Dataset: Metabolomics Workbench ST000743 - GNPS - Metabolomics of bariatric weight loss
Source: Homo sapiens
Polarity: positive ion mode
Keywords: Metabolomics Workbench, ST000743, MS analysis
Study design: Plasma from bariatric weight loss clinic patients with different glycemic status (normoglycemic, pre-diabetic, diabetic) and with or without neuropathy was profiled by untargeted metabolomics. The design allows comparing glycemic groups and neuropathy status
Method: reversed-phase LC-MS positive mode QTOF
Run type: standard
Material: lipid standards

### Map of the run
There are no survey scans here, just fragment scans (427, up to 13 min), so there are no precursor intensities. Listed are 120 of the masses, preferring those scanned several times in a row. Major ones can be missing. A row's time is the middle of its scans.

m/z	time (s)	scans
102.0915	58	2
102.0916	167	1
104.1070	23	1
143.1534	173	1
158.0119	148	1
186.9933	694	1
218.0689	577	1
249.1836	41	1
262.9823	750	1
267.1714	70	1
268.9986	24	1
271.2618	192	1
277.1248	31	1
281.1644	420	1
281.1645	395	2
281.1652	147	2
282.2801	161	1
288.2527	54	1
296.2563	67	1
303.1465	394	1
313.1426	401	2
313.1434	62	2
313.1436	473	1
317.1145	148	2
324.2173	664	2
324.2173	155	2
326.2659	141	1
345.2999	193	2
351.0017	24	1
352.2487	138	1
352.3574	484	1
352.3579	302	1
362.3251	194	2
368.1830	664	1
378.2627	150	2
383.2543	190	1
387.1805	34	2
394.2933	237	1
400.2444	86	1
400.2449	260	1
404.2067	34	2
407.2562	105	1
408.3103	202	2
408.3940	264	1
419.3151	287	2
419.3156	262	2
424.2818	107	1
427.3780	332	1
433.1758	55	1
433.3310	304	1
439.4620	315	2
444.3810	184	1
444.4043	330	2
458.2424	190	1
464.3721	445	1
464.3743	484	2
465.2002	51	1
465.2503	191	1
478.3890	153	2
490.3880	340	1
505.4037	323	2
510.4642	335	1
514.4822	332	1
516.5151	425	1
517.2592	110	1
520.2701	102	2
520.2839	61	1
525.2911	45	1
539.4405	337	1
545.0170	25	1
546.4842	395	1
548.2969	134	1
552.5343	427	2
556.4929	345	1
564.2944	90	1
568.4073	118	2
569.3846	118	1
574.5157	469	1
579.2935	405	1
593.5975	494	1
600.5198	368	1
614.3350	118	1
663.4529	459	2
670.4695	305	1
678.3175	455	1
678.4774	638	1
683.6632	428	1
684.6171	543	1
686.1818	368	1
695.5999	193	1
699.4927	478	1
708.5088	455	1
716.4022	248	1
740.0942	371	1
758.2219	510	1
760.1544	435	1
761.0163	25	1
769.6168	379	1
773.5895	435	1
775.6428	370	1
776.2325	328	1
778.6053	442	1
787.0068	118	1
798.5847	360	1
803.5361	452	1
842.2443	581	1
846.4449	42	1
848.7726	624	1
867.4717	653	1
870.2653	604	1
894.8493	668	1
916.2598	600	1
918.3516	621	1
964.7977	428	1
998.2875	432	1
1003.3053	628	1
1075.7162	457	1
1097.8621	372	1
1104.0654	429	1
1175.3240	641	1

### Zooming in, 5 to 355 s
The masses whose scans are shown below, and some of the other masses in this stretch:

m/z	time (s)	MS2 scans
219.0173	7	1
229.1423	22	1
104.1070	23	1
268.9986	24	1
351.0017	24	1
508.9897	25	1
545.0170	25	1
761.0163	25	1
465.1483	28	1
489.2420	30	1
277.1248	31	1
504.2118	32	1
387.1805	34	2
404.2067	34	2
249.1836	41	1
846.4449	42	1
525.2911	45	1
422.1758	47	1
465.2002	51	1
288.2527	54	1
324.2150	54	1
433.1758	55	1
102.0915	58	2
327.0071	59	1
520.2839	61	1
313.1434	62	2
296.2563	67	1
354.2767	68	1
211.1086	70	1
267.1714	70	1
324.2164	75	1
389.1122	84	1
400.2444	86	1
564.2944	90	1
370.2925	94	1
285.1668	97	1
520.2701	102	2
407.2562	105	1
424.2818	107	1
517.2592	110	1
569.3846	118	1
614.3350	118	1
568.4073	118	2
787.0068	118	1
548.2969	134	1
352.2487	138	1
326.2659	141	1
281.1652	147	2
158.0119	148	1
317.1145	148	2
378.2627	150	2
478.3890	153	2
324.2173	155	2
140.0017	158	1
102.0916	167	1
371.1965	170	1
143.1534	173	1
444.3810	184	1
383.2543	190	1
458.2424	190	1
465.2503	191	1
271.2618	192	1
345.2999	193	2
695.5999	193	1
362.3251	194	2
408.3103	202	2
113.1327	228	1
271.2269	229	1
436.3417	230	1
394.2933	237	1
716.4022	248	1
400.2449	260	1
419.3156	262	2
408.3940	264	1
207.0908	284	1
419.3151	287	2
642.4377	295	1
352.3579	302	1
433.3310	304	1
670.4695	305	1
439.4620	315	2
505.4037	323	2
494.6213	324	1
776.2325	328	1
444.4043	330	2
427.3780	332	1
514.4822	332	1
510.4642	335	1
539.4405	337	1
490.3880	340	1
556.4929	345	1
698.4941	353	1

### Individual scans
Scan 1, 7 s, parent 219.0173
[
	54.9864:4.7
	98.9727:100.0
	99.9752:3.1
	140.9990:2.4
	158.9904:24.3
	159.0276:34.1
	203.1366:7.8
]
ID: Reads as metal adduct ion. Estimated probability 0.66.

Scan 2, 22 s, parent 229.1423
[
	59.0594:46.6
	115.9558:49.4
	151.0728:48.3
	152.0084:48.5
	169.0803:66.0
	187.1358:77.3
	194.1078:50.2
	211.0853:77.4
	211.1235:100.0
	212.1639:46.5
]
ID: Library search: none. No formula scored well. Low-mass fragments fit 59.0594 C2H7N2+.

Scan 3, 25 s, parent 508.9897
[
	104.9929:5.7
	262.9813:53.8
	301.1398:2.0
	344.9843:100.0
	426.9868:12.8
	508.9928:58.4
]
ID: Reads as inorganic or metal-containing ion. Estimated probability 0.80.

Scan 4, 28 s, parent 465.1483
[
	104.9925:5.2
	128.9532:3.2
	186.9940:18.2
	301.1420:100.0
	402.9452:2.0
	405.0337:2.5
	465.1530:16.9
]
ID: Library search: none. Formula candidates: C25H25N2O5S+, score 0.10.

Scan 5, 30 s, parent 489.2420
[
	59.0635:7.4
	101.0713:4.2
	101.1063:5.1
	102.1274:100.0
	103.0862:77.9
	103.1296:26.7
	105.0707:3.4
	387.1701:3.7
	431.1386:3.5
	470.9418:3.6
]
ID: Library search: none. Formula candidates: C26H37N2O5S+, score 0.16. Low-mass fragments fit 103.0862 C4H11N2O+, 102.1274 C6H16N+, 101.1063 C5H13N2+.

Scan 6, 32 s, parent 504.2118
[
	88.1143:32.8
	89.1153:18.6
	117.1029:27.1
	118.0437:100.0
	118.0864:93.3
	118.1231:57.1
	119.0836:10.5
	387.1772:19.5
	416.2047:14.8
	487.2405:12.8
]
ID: Best ion formula, uncertain: C26H29F3N3O4+. Estimated probability 0.76.
Assigned peaks: 117.1029 C5H13N2O+; 118.0864 C5H12NO2+; 118.1231 C6H16NO+

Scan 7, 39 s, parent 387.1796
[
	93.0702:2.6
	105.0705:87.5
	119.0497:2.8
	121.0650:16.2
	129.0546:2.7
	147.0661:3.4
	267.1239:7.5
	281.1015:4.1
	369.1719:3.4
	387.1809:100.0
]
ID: Likely formula C22H26O6 ([M+H]+, ion C22H27O6+). Estimated probability 0.90.
Assigned peaks: 105.0705 C8H9+; 121.0650 C8H9O+; 267.1239 C14H19O5+; 281.1015 C14H17O6+; 387.1809 precursor
Ranked candidates for C22H26O6 [M+H]+: Cc1ccc(C2OC3COC(c4ccc(C)cc4)OC3C(C(O)CO)O2)cc1 (51%); Cc1ccc(C2OCC(C3OC(c4ccc(C)cc4)OC3C(O)CO)O2)cc1 (5%); Cc1ccc(C2OCC(C(O)C(O)C3COC(c4ccc(C)cc4)O3)O2)cc1 (4%); none of these (40%)

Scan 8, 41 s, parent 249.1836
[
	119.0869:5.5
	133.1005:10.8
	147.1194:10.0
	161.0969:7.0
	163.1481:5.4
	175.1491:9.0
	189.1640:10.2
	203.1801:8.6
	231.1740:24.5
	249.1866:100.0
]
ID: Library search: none. Formula candidates: C16H25O2+, score 0.89. If C16H25O2+: assigned product ions: 231.1740 C16H23O+, 203.1801 C15H23+, 189.1640 C14H21+, 163.1481 C12H19+, 161.0969 C11H13O+, 133.1005 C10H13+.

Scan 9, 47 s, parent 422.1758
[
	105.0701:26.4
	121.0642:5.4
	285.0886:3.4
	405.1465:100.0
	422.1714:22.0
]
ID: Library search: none. Formula candidates: C28H24NO3+, score 0.54; C20H28N3O5S+, score 0.28. If C28H24NO3+: peaks explained: 405.1465 C28H21O3+, 121.0642 C8H9O+, 105.0701 C8H9+. Precursor loses NH3 to 405.1465.

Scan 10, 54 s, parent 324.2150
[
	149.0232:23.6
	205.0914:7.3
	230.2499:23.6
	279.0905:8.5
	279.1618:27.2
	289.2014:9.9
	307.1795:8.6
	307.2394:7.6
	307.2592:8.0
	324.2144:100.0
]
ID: The ion is C18H30NO4+. A better scan would help confirm this.

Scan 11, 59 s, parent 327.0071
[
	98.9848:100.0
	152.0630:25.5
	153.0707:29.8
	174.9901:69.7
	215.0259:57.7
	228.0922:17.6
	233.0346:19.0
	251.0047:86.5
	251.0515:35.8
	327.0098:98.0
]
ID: Best ion formula, uncertain: C9H19Cl3O4P+. This spectrum alone may not be enough to confirm it.

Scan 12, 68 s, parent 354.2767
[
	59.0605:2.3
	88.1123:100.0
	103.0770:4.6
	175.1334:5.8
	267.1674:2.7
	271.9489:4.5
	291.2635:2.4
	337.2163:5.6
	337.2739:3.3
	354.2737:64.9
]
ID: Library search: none. Formula candidates: C24H36NO+, score 0.18; C19H36N3O3+, score 0.10. Low-mass fragments fit 88.1123 C5H14N+.

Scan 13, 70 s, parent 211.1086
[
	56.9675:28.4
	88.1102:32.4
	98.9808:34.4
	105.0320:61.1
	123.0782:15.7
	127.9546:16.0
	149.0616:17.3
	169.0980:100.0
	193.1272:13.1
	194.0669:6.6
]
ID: Best ion formula, uncertain: C8H20O4P+. This spectrum alone may not be enough to confirm it.

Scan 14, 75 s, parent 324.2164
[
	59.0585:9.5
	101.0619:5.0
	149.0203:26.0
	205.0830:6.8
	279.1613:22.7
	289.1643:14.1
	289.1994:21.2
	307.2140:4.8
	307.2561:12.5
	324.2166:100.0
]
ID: Best ion formula, uncertain: C18H30NO4+. A better scan would help confirm this.

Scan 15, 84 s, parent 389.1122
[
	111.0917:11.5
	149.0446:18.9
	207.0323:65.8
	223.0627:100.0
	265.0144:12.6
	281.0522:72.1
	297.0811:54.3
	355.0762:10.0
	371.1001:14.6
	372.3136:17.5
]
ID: Reads as siloxane background ion. Estimated probability 0.95.

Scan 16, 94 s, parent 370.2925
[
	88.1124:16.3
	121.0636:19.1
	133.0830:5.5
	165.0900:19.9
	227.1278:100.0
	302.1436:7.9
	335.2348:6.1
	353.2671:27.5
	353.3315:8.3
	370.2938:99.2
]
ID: [M+NH4]+ of C21H36O4; a weak lead is CCCCCCC(C)(C)c1ccc(OCCOCCOCCO)cc1 or something close to it. Estimated probability 0.51.
Assigned peaks: 121.0636 C8H9O+; 165.0900 C10H13O2+; 227.1278 C12H19O4+; 353.2671 C21H37O4+ loss of NH3; 370.2938 precursor
Ranked candidates for C21H36O4 [M+NH4]+: CCCCCCC(C)(C)c1ccc(OCCOCCOCCO)cc1 (43%); 2-[2-[2-(4-nonylphenoxy)ethoxy]ethoxy]ethanol, CCCCCCCCCc1ccc(OCCOCCOCCO)cc1 (3%); none of these (54%)

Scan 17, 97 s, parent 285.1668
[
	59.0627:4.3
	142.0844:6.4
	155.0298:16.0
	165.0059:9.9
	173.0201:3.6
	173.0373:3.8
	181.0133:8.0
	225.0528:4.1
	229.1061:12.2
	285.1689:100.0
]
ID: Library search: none. No formula scored well.

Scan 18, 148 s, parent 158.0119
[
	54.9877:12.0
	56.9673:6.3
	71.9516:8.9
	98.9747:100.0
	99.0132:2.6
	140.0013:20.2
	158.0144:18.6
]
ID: Reads as inorganic or metal-containing ion. Estimated probability 0.80.

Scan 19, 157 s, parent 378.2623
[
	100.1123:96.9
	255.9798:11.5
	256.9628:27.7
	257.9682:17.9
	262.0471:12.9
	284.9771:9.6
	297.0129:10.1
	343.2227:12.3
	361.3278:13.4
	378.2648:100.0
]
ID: Best ion formula, uncertain: C22H36NO4+.

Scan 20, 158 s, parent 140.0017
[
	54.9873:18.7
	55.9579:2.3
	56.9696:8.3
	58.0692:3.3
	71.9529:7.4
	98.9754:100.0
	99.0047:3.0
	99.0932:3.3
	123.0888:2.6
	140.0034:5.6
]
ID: Reads as inorganic or metal-containing ion. Estimated probability 0.80.

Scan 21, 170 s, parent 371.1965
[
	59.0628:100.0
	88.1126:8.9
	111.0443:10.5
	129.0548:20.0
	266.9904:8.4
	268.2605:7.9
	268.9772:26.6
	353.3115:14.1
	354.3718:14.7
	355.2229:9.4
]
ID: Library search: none. No formula scored well. Low-mass fragments fit 129.0548 C6H9O3+, 111.0443 C6H7O2+, 88.1126 C5H14N+.

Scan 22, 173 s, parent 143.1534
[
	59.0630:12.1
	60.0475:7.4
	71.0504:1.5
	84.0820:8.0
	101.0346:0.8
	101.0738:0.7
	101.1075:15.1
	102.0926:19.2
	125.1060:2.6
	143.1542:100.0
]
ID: Best ion formula, uncertain: C8H19N2+. This spectrum alone may not be enough to confirm it.

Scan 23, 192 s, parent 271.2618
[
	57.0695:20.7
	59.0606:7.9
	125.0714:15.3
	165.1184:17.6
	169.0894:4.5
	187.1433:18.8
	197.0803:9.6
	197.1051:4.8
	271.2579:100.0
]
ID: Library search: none. No formula scored well. Low-mass fragments fit 59.0606 C2H7N2+, 57.0695 C4H9+.

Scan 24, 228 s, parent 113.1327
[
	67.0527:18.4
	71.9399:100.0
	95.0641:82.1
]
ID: Best ion formula, uncertain: C8H17+.

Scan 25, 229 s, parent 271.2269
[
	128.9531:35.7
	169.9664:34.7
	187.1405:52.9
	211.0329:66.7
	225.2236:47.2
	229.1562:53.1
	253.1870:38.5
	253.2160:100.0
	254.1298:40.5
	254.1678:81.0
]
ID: The ion is C16H31O3+.

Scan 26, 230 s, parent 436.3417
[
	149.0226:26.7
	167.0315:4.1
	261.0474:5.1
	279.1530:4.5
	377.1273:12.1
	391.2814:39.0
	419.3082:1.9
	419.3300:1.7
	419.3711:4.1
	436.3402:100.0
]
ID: Best ion formula, uncertain: C26H46NO4+. This spectrum alone may not be enough to confirm it. Estimated probability 0.64.
Assigned peaks: 149.0226 C8H5O3+; 391.2814 C24H39O4+ loss of C2H7N; 436.3402 precursor

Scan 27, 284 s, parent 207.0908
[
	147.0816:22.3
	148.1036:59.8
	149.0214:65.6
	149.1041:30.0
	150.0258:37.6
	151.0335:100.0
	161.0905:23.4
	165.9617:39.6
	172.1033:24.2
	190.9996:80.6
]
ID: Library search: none. No formula scored well.

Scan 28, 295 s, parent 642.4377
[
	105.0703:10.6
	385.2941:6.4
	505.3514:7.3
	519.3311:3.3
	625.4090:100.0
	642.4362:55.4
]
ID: Best ion formula, uncertain: C38H60NO7+. Estimated probability 0.51.
Assigned peaks: 105.0703 C8H9+; 385.2941 C22H41O5+; 505.3514 C30H49O6+; 625.4090 C38H57O7+ loss of NH3; 642.4362 precursor
Ranked candidates for C38H56O7 [M+NH4]+: CCCCCCCCCCCCCCCC(=O)OCC(O)C1OC(c2ccc(C)cc2)OC2COC(c3ccc(C)cc3)OC21 (in silico) (10%); none of these (90%)

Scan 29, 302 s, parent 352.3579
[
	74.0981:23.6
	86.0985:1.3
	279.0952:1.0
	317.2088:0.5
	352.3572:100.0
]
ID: Best ion formula, uncertain: C23H46NO+. A better scan would help confirm this.

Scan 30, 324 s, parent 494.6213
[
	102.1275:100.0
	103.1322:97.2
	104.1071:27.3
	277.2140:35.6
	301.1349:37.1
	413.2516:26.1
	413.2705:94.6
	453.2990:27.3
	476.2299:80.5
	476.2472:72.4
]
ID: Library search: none. No formula scored well. Low-mass fragments fit 104.1071 C5H14NO+, 102.1275 C6H16N+.

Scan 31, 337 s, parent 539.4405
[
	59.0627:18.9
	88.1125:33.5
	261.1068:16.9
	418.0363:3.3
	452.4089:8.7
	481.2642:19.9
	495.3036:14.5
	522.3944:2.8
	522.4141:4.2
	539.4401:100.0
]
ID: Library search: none. No formula scored well. Precursor loses NH3 to 522.4141. Low-mass fragments fit 88.1125 C5H14N+.

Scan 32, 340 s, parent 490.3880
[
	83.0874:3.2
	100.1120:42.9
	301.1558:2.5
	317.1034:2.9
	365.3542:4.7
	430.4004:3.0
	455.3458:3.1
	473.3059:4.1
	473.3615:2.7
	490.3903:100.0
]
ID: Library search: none. Formula candidates: C30H52NO4+, score 0.43. Low-mass fragments fit 100.1120 C6H14N+.

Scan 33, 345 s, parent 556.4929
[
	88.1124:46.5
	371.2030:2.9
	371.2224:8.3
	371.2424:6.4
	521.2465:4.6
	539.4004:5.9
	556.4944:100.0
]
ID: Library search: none. Formula candidates: C33H66NO5+, score 0.20. Low-mass fragments fit 88.1124 C5H14N+.

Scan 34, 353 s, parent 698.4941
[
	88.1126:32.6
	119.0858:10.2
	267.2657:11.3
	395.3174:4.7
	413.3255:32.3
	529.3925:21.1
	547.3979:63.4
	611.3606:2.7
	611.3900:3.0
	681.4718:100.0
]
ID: Best ion formula, uncertain: C42H68NO7+. Estimated probability 0.64.
Assigned peaks: 119.0858 C9H11+; 267.2657 C18H35O+; 413.3255 C24H45O5+; 547.3979 C33H55O6+; 681.4718 C42H65O7+ loss of NH3

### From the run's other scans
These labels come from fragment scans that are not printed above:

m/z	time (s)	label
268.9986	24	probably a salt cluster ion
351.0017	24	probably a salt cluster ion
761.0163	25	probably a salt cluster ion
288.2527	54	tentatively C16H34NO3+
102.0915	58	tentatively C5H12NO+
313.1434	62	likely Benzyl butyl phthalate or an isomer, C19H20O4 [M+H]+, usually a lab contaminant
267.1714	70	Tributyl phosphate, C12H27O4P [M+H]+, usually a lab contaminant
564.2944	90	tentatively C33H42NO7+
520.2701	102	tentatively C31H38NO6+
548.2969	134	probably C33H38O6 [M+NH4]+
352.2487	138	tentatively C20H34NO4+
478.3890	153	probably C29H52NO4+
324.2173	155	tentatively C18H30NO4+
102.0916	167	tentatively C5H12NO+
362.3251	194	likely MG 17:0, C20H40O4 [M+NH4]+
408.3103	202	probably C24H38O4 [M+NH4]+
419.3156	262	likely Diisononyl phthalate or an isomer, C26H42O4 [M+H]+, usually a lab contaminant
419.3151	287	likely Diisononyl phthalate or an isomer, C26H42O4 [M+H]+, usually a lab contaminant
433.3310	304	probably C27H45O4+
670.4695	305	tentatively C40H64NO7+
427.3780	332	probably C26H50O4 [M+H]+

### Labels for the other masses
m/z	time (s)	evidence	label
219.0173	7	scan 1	probably a metal adduct ion
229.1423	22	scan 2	unknown
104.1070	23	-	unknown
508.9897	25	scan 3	probably an inorganic or metal-containing ion
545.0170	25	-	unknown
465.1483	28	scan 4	unknown
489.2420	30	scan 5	unknown
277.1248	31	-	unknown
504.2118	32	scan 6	tentatively C26H29F3N3O4+
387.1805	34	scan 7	probably C22H26O6 [M+H]+
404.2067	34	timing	probably [M+NH4]+ of the molecule that gives 387.1805 (C22H26O6)
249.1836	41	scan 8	unknown
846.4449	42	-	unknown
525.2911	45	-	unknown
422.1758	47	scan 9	unknown
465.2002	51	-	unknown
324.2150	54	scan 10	probably C18H30NO4+
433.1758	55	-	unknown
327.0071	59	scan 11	tentatively C9H19Cl3O4P+
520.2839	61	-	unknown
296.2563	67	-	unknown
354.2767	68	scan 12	unknown
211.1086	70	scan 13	tentatively C8H20O4P+
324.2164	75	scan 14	tentatively C18H30NO4+
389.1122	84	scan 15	probably a siloxane background ion
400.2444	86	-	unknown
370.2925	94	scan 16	tentatively CCCCCCC(C)(C)c1ccc(OCCOCCOCCO)cc1 or an isomer, C21H36O4 [M+NH4]+, usually a lab contaminant
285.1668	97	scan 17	unknown
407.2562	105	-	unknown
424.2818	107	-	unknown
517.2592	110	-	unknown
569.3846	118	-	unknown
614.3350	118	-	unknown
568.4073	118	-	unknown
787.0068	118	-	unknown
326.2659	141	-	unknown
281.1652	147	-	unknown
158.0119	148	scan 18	probably an inorganic or metal-containing ion
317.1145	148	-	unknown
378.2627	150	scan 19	tentatively C22H36NO4+
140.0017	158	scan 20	probably an inorganic or metal-containing ion
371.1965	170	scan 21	unknown
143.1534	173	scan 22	tentatively C8H19N2+
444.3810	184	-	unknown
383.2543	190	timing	probably [M+K]+ of the molecule that gives 362.3251 (likely MG 17:0)
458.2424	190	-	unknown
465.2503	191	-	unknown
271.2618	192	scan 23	unknown
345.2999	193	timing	probably [M+H]+ of the molecule that gives 362.3251 (likely MG 17:0)
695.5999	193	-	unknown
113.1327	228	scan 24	tentatively C8H17+
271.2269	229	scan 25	probably C16H31O3+
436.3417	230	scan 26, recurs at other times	tentatively C26H46NO4+ (perhaps background, or a peak's tail)
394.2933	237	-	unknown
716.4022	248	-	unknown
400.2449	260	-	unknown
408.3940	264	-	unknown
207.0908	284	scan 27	unknown
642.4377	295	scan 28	tentatively C38H60NO7+
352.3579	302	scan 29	tentatively C23H46NO+
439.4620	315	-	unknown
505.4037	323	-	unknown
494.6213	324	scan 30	unknown
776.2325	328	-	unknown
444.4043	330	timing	probably [M+NH4]+ of the molecule that gives 427.3780 (C26H50O4)
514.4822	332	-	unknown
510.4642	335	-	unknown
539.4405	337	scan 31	unknown
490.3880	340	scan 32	unknown
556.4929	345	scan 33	unknown
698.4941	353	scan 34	tentatively C42H68NO7+

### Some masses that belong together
- At 34 s, 2 masses probably come from one molecule, C22H26O6: 387.1805 [M+H]+ and 404.2067 [M+NH4]+.
- At 194 s, 3 masses probably come from one molecule, likely MG 17:0 (C20H40O4): 362.3251 [M+NH4]+, 345.2999 [M+H]+ and 383.2543 [M+K]+.
- At 332 s, 2 masses probably come from one molecule, C26H50O4: 427.3780 [M+H]+ and 444.4043 [M+NH4]+.